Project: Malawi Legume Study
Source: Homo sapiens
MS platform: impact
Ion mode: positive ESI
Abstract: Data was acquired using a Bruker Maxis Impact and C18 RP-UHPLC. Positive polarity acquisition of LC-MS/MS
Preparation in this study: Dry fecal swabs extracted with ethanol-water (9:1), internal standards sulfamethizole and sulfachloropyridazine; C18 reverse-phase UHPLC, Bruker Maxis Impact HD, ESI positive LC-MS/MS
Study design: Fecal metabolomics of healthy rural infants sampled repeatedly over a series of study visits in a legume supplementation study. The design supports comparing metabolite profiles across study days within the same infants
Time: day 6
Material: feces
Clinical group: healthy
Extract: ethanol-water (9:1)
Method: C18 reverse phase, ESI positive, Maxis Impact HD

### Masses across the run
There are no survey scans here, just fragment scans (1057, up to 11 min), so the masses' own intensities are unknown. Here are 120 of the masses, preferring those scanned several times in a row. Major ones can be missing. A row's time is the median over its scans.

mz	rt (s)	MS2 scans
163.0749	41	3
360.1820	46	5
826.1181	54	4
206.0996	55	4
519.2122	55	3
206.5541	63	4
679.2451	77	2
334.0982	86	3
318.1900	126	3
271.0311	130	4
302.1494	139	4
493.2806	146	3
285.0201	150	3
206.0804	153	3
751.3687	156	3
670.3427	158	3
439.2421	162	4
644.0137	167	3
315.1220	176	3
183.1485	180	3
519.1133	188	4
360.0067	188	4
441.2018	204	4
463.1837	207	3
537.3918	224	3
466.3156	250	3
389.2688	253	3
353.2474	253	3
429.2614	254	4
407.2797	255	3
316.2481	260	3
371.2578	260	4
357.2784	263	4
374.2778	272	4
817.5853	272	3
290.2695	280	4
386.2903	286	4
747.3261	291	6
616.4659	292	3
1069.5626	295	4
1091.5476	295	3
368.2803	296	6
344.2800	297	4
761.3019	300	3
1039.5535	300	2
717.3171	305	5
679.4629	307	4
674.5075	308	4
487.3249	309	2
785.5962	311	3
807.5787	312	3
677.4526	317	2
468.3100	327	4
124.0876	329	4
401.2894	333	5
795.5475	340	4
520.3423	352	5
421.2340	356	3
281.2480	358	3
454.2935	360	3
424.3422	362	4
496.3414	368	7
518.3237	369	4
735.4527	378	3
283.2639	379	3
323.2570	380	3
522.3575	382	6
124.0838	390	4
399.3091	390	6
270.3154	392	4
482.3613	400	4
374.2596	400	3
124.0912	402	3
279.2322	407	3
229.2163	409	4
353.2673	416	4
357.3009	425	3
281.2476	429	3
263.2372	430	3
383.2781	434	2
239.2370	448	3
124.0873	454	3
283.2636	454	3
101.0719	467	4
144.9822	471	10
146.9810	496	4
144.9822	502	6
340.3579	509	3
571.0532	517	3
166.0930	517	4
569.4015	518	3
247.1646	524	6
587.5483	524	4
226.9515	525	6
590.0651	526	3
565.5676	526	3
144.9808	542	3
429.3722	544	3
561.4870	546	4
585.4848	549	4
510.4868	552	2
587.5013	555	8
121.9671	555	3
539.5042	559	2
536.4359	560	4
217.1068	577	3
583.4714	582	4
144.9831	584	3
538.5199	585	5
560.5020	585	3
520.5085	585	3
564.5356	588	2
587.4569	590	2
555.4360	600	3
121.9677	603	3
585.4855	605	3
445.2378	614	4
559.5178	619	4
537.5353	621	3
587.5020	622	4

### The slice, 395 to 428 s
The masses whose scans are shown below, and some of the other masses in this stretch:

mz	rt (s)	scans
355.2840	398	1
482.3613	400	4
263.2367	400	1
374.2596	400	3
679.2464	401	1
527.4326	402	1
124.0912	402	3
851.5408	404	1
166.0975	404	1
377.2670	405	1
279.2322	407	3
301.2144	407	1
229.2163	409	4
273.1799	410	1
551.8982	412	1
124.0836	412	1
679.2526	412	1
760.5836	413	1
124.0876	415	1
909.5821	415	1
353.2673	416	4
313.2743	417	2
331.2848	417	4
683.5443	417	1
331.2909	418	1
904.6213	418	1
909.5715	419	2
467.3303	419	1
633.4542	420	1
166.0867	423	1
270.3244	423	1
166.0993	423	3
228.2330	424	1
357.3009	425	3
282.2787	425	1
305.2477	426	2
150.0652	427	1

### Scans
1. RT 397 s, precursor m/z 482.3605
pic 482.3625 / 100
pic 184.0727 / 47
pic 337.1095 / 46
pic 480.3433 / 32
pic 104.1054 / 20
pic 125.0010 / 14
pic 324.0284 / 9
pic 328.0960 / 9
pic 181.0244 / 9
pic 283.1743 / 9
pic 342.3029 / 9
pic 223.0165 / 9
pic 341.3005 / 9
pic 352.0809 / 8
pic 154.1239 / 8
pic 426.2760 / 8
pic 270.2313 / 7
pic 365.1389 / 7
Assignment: Composition C24H53NO6P+; not identified further. A better scan would help confirm this.

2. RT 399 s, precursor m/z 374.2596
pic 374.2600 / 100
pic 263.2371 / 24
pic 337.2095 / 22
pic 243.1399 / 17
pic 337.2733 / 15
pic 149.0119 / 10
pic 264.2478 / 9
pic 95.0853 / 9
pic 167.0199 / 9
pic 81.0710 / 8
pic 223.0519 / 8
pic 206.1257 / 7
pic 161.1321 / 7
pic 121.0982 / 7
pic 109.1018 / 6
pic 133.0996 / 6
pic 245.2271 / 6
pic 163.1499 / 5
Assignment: Small ions: 109.1018 C8H13+, 81.0710 C6H9+.

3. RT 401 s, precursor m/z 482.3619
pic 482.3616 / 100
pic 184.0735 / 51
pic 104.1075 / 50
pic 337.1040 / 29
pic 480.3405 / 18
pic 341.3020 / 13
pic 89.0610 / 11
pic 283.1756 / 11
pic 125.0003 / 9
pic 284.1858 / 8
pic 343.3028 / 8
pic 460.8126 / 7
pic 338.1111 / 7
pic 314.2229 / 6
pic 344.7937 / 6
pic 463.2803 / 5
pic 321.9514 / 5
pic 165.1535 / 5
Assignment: Probably LPC O-16:0, C24H52NO6P, as [M+H]+. A better scan would help confirm this. (p = 0.75).
Assigned peaks: m/z 104.1075 C5H14NO+ | m/z 125.0003 C2H6O4P+ | m/z 184.0735 C5H15NO4P+ | m/z 341.3020 C21H41O3+ | m/z 482.3616 C24H53NO6P+ (precursor)

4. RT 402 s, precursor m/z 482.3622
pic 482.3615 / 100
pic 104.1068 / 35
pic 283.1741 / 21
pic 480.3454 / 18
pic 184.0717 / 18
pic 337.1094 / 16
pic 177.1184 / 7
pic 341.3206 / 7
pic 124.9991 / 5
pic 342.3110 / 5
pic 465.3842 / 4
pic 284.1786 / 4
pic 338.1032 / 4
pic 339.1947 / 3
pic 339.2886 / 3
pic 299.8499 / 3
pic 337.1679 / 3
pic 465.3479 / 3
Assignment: Composition C24H53NO6P+; not identified further. A better scan would help confirm this.

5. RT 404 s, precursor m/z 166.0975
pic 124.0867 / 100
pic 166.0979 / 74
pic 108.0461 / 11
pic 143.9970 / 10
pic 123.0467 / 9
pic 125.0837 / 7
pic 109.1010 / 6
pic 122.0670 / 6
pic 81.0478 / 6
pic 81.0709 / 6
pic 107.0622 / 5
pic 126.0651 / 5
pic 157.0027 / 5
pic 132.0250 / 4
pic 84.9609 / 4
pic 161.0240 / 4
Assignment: Ion C8H12N3O+, likely [M+H]+ of C8H11N3O; structure open. A better scan would help confirm this. (p = 0.88).
Assigned peaks: m/z 81.0709 C6H9+ loss of C2H3N3O | m/z 124.0867 C6H10N3+ loss of C2H2O | m/z 126.0651 C5H8N3O+ loss of C3H4 | m/z 166.0979 C8H12N3O+ (precursor)

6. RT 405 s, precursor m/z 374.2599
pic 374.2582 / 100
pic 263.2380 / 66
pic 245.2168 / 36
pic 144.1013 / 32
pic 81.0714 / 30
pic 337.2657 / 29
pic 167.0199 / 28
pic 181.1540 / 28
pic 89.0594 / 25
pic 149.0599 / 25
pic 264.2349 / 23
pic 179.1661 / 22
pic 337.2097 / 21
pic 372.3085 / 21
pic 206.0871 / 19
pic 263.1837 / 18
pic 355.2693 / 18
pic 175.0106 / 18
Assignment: Neutral losses: C5H7NO3 to 245.2168. Small ions: 89.0594 C4H9O2+, 81.0714 C6H9+. Often a marker: 89.0594 (polyethylene glycol unit); isomers are possible.

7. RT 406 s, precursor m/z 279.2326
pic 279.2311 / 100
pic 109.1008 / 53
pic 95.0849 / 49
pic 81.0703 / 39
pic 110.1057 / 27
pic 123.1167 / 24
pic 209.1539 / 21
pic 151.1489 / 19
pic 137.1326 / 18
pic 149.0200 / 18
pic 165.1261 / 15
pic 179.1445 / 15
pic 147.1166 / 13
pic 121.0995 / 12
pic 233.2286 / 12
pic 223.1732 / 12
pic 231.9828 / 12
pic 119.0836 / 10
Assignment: Composition C18H31O2+; not identified further. (p = 0.99).
Assigned peaks: m/z 81.0703 C6H9+ loss of C12H22O2 | m/z 95.0849 C7H11+ loss of C11H20O2 | m/z 109.1008 C8H13+ loss of C10H18O2 | m/z 123.1167 C9H15+ loss of C9H16O2 | m/z 137.1326 C10H17+ loss of C8H14O2 | m/z 147.1166 C11H15+ loss of C7H16O2 | m/z 151.1489 C11H19+ loss of C7H12O2 | m/z 165.1261 C11H17O+ loss of C7H14O | m/z 179.1445 C12H19O+ loss of C6H12O | m/z 209.1539 C13H21O2+ loss of C5H10 | m/z 279.2311 C18H31O2+ (precursor)

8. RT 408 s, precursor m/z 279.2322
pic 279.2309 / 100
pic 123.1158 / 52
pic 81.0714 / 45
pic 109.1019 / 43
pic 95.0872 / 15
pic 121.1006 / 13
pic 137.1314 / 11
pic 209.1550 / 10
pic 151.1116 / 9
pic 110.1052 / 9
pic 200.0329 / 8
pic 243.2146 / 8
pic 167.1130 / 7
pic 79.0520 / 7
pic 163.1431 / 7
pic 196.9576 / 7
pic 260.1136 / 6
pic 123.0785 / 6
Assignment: Composition C18H31O2+; not identified further.

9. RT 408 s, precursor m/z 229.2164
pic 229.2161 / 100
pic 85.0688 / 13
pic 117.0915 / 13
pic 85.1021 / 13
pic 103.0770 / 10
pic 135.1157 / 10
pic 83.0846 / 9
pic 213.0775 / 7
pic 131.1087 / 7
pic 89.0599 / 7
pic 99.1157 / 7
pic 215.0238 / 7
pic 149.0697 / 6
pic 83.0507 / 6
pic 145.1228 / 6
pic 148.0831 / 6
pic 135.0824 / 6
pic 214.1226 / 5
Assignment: Ion C14H29O2+, likely [M+H]+ of C14H28O2; structure open.

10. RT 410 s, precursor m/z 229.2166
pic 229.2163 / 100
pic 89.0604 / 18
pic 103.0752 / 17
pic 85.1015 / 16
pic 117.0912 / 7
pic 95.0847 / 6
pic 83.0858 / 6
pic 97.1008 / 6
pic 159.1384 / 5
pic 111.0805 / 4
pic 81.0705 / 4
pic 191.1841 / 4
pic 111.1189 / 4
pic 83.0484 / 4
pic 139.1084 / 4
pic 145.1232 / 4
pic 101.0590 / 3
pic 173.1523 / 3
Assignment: Composition C14H29O2+; not identified further. (p = 1.00). Class: Fatty Acyls.
Assigned peaks: m/z 81.0705 C6H9+ | m/z 83.0484 C5H7O+ | m/z 83.0858 C6H11+ loss of C8H18O2 | m/z 85.1015 C6H13+ loss of C8H16O2 | m/z 95.0847 C7H11+ | m/z 97.1008 C7H13+ loss of C7H16O2 | m/z 101.0590 C5H9O2+ loss of C9H20 | m/z 103.0752 C5H11O2+ loss of C9H18 | m/z 111.0805 C7H11O+ | m/z 117.0912 C6H13O2+ loss of C8H16 | m/z 145.1232 C8H17O2+ loss of C6H12 | m/z 159.1384 C9H19O2+ loss of C5H10 | m/z 173.1523 C10H21O2+ loss of C4H8 | m/z 229.2163 C14H29O2+ (precursor)

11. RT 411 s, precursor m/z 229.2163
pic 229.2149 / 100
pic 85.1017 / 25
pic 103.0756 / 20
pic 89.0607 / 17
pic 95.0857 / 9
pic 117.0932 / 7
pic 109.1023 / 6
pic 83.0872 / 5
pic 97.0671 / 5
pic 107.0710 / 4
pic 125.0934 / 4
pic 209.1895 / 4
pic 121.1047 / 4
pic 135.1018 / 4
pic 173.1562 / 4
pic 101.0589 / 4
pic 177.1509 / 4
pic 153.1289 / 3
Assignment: Composition C14H29O2+; not identified further. (p = 0.99).
Assigned peaks: m/z 85.1017 C6H13+ loss of C8H16O2 | m/z 95.0857 C7H11+ | m/z 101.0589 C5H9O2+ loss of C9H20 | m/z 103.0756 C5H11O2+ loss of C9H18 | m/z 109.1023 C8H13+ | m/z 229.2149 C14H29O2+ (precursor)
Candidates for C14H28O2 [M+H]+, with the chance of each: Ethyl dodecanoate, CCCCCCCCCCCC(=O)OCC: 11% | Methyl tridecanoate, CCCCCCCCCCCCC(=O)OC: 7% | 7,11-dimethyldodecanoic acid, CC(C)CCCC(C)CCCCCC(=O)O: 6% | other: 76%

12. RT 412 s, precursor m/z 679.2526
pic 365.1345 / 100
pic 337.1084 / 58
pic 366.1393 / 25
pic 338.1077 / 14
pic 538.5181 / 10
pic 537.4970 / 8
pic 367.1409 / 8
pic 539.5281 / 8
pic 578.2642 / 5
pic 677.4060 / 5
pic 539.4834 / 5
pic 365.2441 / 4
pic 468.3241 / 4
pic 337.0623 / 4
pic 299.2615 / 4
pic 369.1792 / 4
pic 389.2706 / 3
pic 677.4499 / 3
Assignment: Tentative composition C35H35N8O5S+. A better scan would help confirm this. (p = 0.56).
Candidates for C35H34N8O5S [M+H]+, with the chance of each: [C-]#[N+]C(=Cc1cc2c(s1)-c1ccc(N(C)CCOC(=O)NCc3ccc(COc4nc(N)nc5nc[nH]c45)cc3)cc1C2(C)C)C(=O)OC: 13% | COC(=O)C(C#N)=Cc1cc2c(s1)-c1ccc(N(C)CCOC(=O)NCc3ccc(COc4nc(N)nc5nc[nH]c45)cc3)cc1C2(C)C: 6% | other: 81%

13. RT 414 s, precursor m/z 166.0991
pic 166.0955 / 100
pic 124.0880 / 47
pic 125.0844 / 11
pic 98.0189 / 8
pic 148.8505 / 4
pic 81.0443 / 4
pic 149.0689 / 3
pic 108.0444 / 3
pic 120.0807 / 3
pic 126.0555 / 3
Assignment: Neutral losses: C2H2O to 124.0880. Candidate ion formulas, none certain: C8H12N3O+ 0.62. If right, neutral C8H11N3O, [M+H]+. Under C8H12N3O+: fragments: 108.0444 C6H6NO+, 81.0443 C4H5N2+.

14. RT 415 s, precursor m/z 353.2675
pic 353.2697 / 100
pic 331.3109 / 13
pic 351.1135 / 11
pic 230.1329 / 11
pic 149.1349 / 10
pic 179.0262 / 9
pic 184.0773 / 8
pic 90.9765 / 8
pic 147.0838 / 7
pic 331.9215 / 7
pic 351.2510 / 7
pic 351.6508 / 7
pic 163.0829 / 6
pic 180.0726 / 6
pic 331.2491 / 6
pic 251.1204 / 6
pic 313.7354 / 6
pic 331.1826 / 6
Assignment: Composition C21H37O4+; not identified further. A better scan would help confirm this.

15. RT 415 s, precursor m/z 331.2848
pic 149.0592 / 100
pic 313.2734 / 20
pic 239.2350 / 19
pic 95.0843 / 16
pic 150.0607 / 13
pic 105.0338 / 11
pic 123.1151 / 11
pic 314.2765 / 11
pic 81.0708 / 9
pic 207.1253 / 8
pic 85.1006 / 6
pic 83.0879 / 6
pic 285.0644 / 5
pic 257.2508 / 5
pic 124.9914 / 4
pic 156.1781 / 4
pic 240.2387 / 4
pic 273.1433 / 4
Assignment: Composition C19H39O4+; not identified further.

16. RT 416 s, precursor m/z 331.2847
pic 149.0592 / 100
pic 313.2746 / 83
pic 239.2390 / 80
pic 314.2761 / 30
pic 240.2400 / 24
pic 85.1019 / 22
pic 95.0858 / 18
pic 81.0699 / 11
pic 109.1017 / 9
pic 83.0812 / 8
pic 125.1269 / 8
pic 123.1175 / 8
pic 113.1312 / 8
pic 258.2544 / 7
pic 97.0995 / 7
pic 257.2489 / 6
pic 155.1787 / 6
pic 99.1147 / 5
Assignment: Composition C19H39O4+; not identified further. (p = 1.00). Class: Glycerolipids.
Assigned peaks: m/z 81.0699 C6H9+ | m/z 85.1019 C6H13+ | m/z 95.0858 C7H11+ | m/z 109.1017 C8H13+ | m/z 113.1312 C8H17+ | m/z 123.1175 C9H15+ | m/z 155.1787 C11H23+ loss of C8H16O4 | m/z 239.2390 C16H31O+ loss of C3H8O3 | m/z 257.2489 C16H33O2+ loss of C3H6O2 | m/z 313.2746 C19H37O3+ loss of H2O

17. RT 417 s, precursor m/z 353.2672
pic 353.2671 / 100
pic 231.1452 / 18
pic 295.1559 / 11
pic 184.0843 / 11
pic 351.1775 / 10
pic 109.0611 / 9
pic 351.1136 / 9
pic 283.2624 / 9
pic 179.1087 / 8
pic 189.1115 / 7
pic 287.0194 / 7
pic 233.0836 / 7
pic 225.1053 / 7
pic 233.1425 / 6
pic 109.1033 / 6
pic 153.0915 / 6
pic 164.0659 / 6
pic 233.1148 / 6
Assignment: Tentative composition C21H37O4+. A better scan would help confirm this.

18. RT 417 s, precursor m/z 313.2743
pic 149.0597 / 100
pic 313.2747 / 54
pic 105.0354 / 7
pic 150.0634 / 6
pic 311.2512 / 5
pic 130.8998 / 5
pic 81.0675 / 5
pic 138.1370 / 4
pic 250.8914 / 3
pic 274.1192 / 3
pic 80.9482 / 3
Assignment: Composition C19H37O3+; not identified further. A better scan would help confirm this.

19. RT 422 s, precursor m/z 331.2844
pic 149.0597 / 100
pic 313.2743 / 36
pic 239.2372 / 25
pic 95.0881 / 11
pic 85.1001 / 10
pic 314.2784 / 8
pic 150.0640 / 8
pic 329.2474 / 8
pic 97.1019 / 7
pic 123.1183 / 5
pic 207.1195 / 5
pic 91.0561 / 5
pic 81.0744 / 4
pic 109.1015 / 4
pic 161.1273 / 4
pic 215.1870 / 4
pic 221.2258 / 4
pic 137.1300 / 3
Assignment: Composition C19H39O4+; not identified further.

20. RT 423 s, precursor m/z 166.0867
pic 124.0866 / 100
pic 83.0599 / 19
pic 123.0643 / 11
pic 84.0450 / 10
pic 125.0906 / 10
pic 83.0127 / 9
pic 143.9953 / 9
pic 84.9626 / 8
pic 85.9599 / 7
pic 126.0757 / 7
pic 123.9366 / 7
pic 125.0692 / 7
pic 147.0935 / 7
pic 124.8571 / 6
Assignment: Tentative composition C9H12NO2+. A better scan would help confirm this.

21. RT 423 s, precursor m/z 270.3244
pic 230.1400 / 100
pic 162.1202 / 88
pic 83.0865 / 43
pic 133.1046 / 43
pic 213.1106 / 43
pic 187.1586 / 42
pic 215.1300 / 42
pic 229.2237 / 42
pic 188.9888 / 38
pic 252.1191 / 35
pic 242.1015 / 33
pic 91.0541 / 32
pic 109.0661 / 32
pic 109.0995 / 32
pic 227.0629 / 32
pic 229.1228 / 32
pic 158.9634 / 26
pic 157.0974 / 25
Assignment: No confident match or formula.

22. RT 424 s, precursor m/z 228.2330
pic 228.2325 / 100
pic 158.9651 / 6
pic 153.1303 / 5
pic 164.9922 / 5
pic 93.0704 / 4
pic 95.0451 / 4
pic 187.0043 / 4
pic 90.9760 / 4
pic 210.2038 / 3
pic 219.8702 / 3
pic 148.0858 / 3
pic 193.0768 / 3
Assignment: Composition C14H30NO+; not identified further. A better scan would help confirm this.

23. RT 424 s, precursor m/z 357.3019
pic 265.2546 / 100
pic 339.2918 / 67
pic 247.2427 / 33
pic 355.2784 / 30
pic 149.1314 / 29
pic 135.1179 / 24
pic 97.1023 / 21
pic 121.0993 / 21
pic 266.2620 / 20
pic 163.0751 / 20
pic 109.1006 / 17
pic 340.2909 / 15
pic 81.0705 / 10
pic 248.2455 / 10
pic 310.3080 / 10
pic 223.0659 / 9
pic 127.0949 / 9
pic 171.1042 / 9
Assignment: Composition C21H41O4+; not identified further. (p = 0.99).
Assigned peaks: m/z 81.0705 C6H9+ | m/z 97.1023 C7H13+ | m/z 109.1006 C8H13+ | m/z 135.1179 C10H15+ | m/z 149.1314 C11H17+ | m/z 247.2427 C18H31+ | m/z 265.2546 C18H33O+ loss of C3H8O3 | m/z 339.2918 C21H39O3+ loss of H2O

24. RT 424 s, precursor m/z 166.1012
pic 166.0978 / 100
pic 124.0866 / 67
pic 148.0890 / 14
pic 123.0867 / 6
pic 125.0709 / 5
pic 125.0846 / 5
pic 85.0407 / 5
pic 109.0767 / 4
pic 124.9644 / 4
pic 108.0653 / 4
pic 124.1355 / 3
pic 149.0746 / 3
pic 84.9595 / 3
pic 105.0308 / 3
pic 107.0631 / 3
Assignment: Neutral losses: H2O to 148.0890.

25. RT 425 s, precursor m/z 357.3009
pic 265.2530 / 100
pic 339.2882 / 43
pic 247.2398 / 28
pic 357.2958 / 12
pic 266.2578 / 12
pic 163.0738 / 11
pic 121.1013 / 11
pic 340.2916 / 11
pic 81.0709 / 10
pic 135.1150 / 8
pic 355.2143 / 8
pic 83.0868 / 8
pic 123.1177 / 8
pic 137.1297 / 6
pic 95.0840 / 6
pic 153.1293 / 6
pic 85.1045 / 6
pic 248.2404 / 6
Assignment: Tentative: MG 18:1 (C21H40O4, [M+H]+). (monoacylglycerol).
Assigned peaks: m/z 81.0709 C6H9+ | m/z 83.0868 C6H11+ | m/z 95.0840 C7H11+ | m/z 121.1013 C9H13+ | m/z 123.1177 C9H15+ | m/z 247.2398 C18H31+ | m/z 265.2530 C18H33O+ loss of C3H8O3 | m/z 339.2882 C21H39O3+ loss of H2O | m/z 357.2958 C21H41O4+ (precursor)

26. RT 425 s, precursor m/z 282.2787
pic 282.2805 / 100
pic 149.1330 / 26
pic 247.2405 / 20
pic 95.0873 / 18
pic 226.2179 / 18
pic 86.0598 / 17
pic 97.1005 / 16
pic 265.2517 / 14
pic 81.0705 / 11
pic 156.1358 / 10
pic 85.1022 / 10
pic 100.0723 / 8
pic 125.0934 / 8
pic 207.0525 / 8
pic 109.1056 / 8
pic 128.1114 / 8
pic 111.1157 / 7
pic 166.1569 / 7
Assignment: Ion C18H36NO+, likely [M+H]+ of C18H35NO; structure open. (p = 0.76).
Assigned peaks: m/z 81.0705 C6H9+ | m/z 85.1022 C6H13+ loss of C12H23NO | m/z 86.0598 C4H8NO+ loss of C14H28 | m/z 97.1005 C7H13+ loss of C11H23NO | m/z 111.1157 C8H15+ loss of C10H21NO | m/z 149.1330 C11H17+ | m/z 226.2179 C14H28NO+ loss of C4H8 | m/z 247.2405 C18H31+ loss of H2O + NH3 | m/z 265.2517 C18H33O+ loss of NH3 | m/z 282.2805 C18H36NO+ (precursor)

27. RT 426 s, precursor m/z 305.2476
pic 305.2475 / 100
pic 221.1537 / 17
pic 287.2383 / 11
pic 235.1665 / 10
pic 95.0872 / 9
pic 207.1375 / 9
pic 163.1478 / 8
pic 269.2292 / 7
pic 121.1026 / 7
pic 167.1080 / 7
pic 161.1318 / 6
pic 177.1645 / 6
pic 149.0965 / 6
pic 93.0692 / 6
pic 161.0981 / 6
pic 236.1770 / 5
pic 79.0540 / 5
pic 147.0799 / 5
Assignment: Tentatively the lipid FA 20:4 (C20H32O2, [M+H]+). (p = 0.52).
Assigned peaks: m/z 79.0540 C6H7+ | m/z 93.0692 C7H9+ | m/z 121.1026 C9H13+ loss of C11H20O2 | m/z 147.0799 C10H11O+ loss of C10H22O | m/z 149.0965 C10H13O+ loss of C10H20O | m/z 161.1318 C12H17+ loss of C8H16O2 | m/z 163.1478 C12H19+ loss of C8H14O2 | m/z 167.1080 C10H15O2+ loss of C10H18 | m/z 177.1645 C13H21+ loss of C7H12O2 | m/z 207.1375 C13H19O2+ loss of C7H14 | m/z 221.1537 C14H21O2+ loss of C6H12 | m/z 287.2383 C20H31O+ loss of H2O | m/z 305.2475 C20H33O2+ (precursor)

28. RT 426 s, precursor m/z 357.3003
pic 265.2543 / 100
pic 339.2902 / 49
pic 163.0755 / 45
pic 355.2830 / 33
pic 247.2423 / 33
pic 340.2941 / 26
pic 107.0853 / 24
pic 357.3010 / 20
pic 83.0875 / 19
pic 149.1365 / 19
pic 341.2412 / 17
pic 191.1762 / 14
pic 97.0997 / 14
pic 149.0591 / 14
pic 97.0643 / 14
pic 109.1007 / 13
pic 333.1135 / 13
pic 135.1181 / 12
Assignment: Tentatively the lipid MG 18:1 (C21H40O4, [M+H]+). (p = 0.54).
Assigned peaks: m/z 97.0643 C6H9O+ | m/z 97.0997 C7H13+ | m/z 107.0853 C8H11+ | m/z 109.1007 C8H13+ | m/z 135.1181 C10H15+ | m/z 247.2423 C18H31+ | m/z 265.2543 C18H33O+ loss of C3H8O3 | m/z 339.2902 C21H39O3+ loss of H2O | m/z 357.3010 C21H41O4+ (precursor)

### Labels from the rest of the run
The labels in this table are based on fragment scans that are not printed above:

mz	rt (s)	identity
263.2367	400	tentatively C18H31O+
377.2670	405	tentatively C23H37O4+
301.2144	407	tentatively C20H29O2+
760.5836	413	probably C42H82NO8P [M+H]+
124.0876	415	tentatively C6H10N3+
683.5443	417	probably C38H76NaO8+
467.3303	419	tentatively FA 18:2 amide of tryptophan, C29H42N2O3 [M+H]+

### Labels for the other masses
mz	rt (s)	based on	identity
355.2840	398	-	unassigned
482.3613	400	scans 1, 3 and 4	likely LPC O-16:0, C24H52NO6P [M+H]+
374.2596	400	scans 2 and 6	unassigned
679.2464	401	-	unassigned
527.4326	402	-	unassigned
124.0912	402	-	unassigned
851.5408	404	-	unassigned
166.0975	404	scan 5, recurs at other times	probably C8H11N3O [M+H]+ (perhaps background, or a peak's tail)
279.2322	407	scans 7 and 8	C18H31O2+
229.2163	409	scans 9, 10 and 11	probably C14H28O2 [M+H]+
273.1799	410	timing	probably [M+2Na-H]+ of the molecule that gives 229.2163 (C14H28O2)
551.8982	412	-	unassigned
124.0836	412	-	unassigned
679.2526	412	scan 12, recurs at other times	tentatively C35H35N8O5S+ (perhaps background, or a peak's tail)
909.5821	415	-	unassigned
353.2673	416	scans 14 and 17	probably C21H37O4+
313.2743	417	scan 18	probably C19H37O3+
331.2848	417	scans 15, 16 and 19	probably C19H39O4+
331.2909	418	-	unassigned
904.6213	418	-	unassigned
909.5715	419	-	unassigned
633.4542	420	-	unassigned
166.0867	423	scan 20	tentatively C9H12NO2+
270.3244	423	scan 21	unassigned
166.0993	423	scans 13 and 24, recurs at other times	unassigned (perhaps background, or a peak's tail)
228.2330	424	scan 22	probably C14H30NO+
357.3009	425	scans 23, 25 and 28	tentatively MG 18:1 or an isomer, C21H40O4 [M+H]+
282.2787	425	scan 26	probably C18H35NO [M+H]+
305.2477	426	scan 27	tentatively FA 20:4, C20H32O2 [M+H]+
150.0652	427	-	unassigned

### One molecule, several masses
- At 409 s, 2 masses probably come from one molecule, C14H28O2: 229.2163 [M+H]+ and 273.1799 [M+2Na-H]+.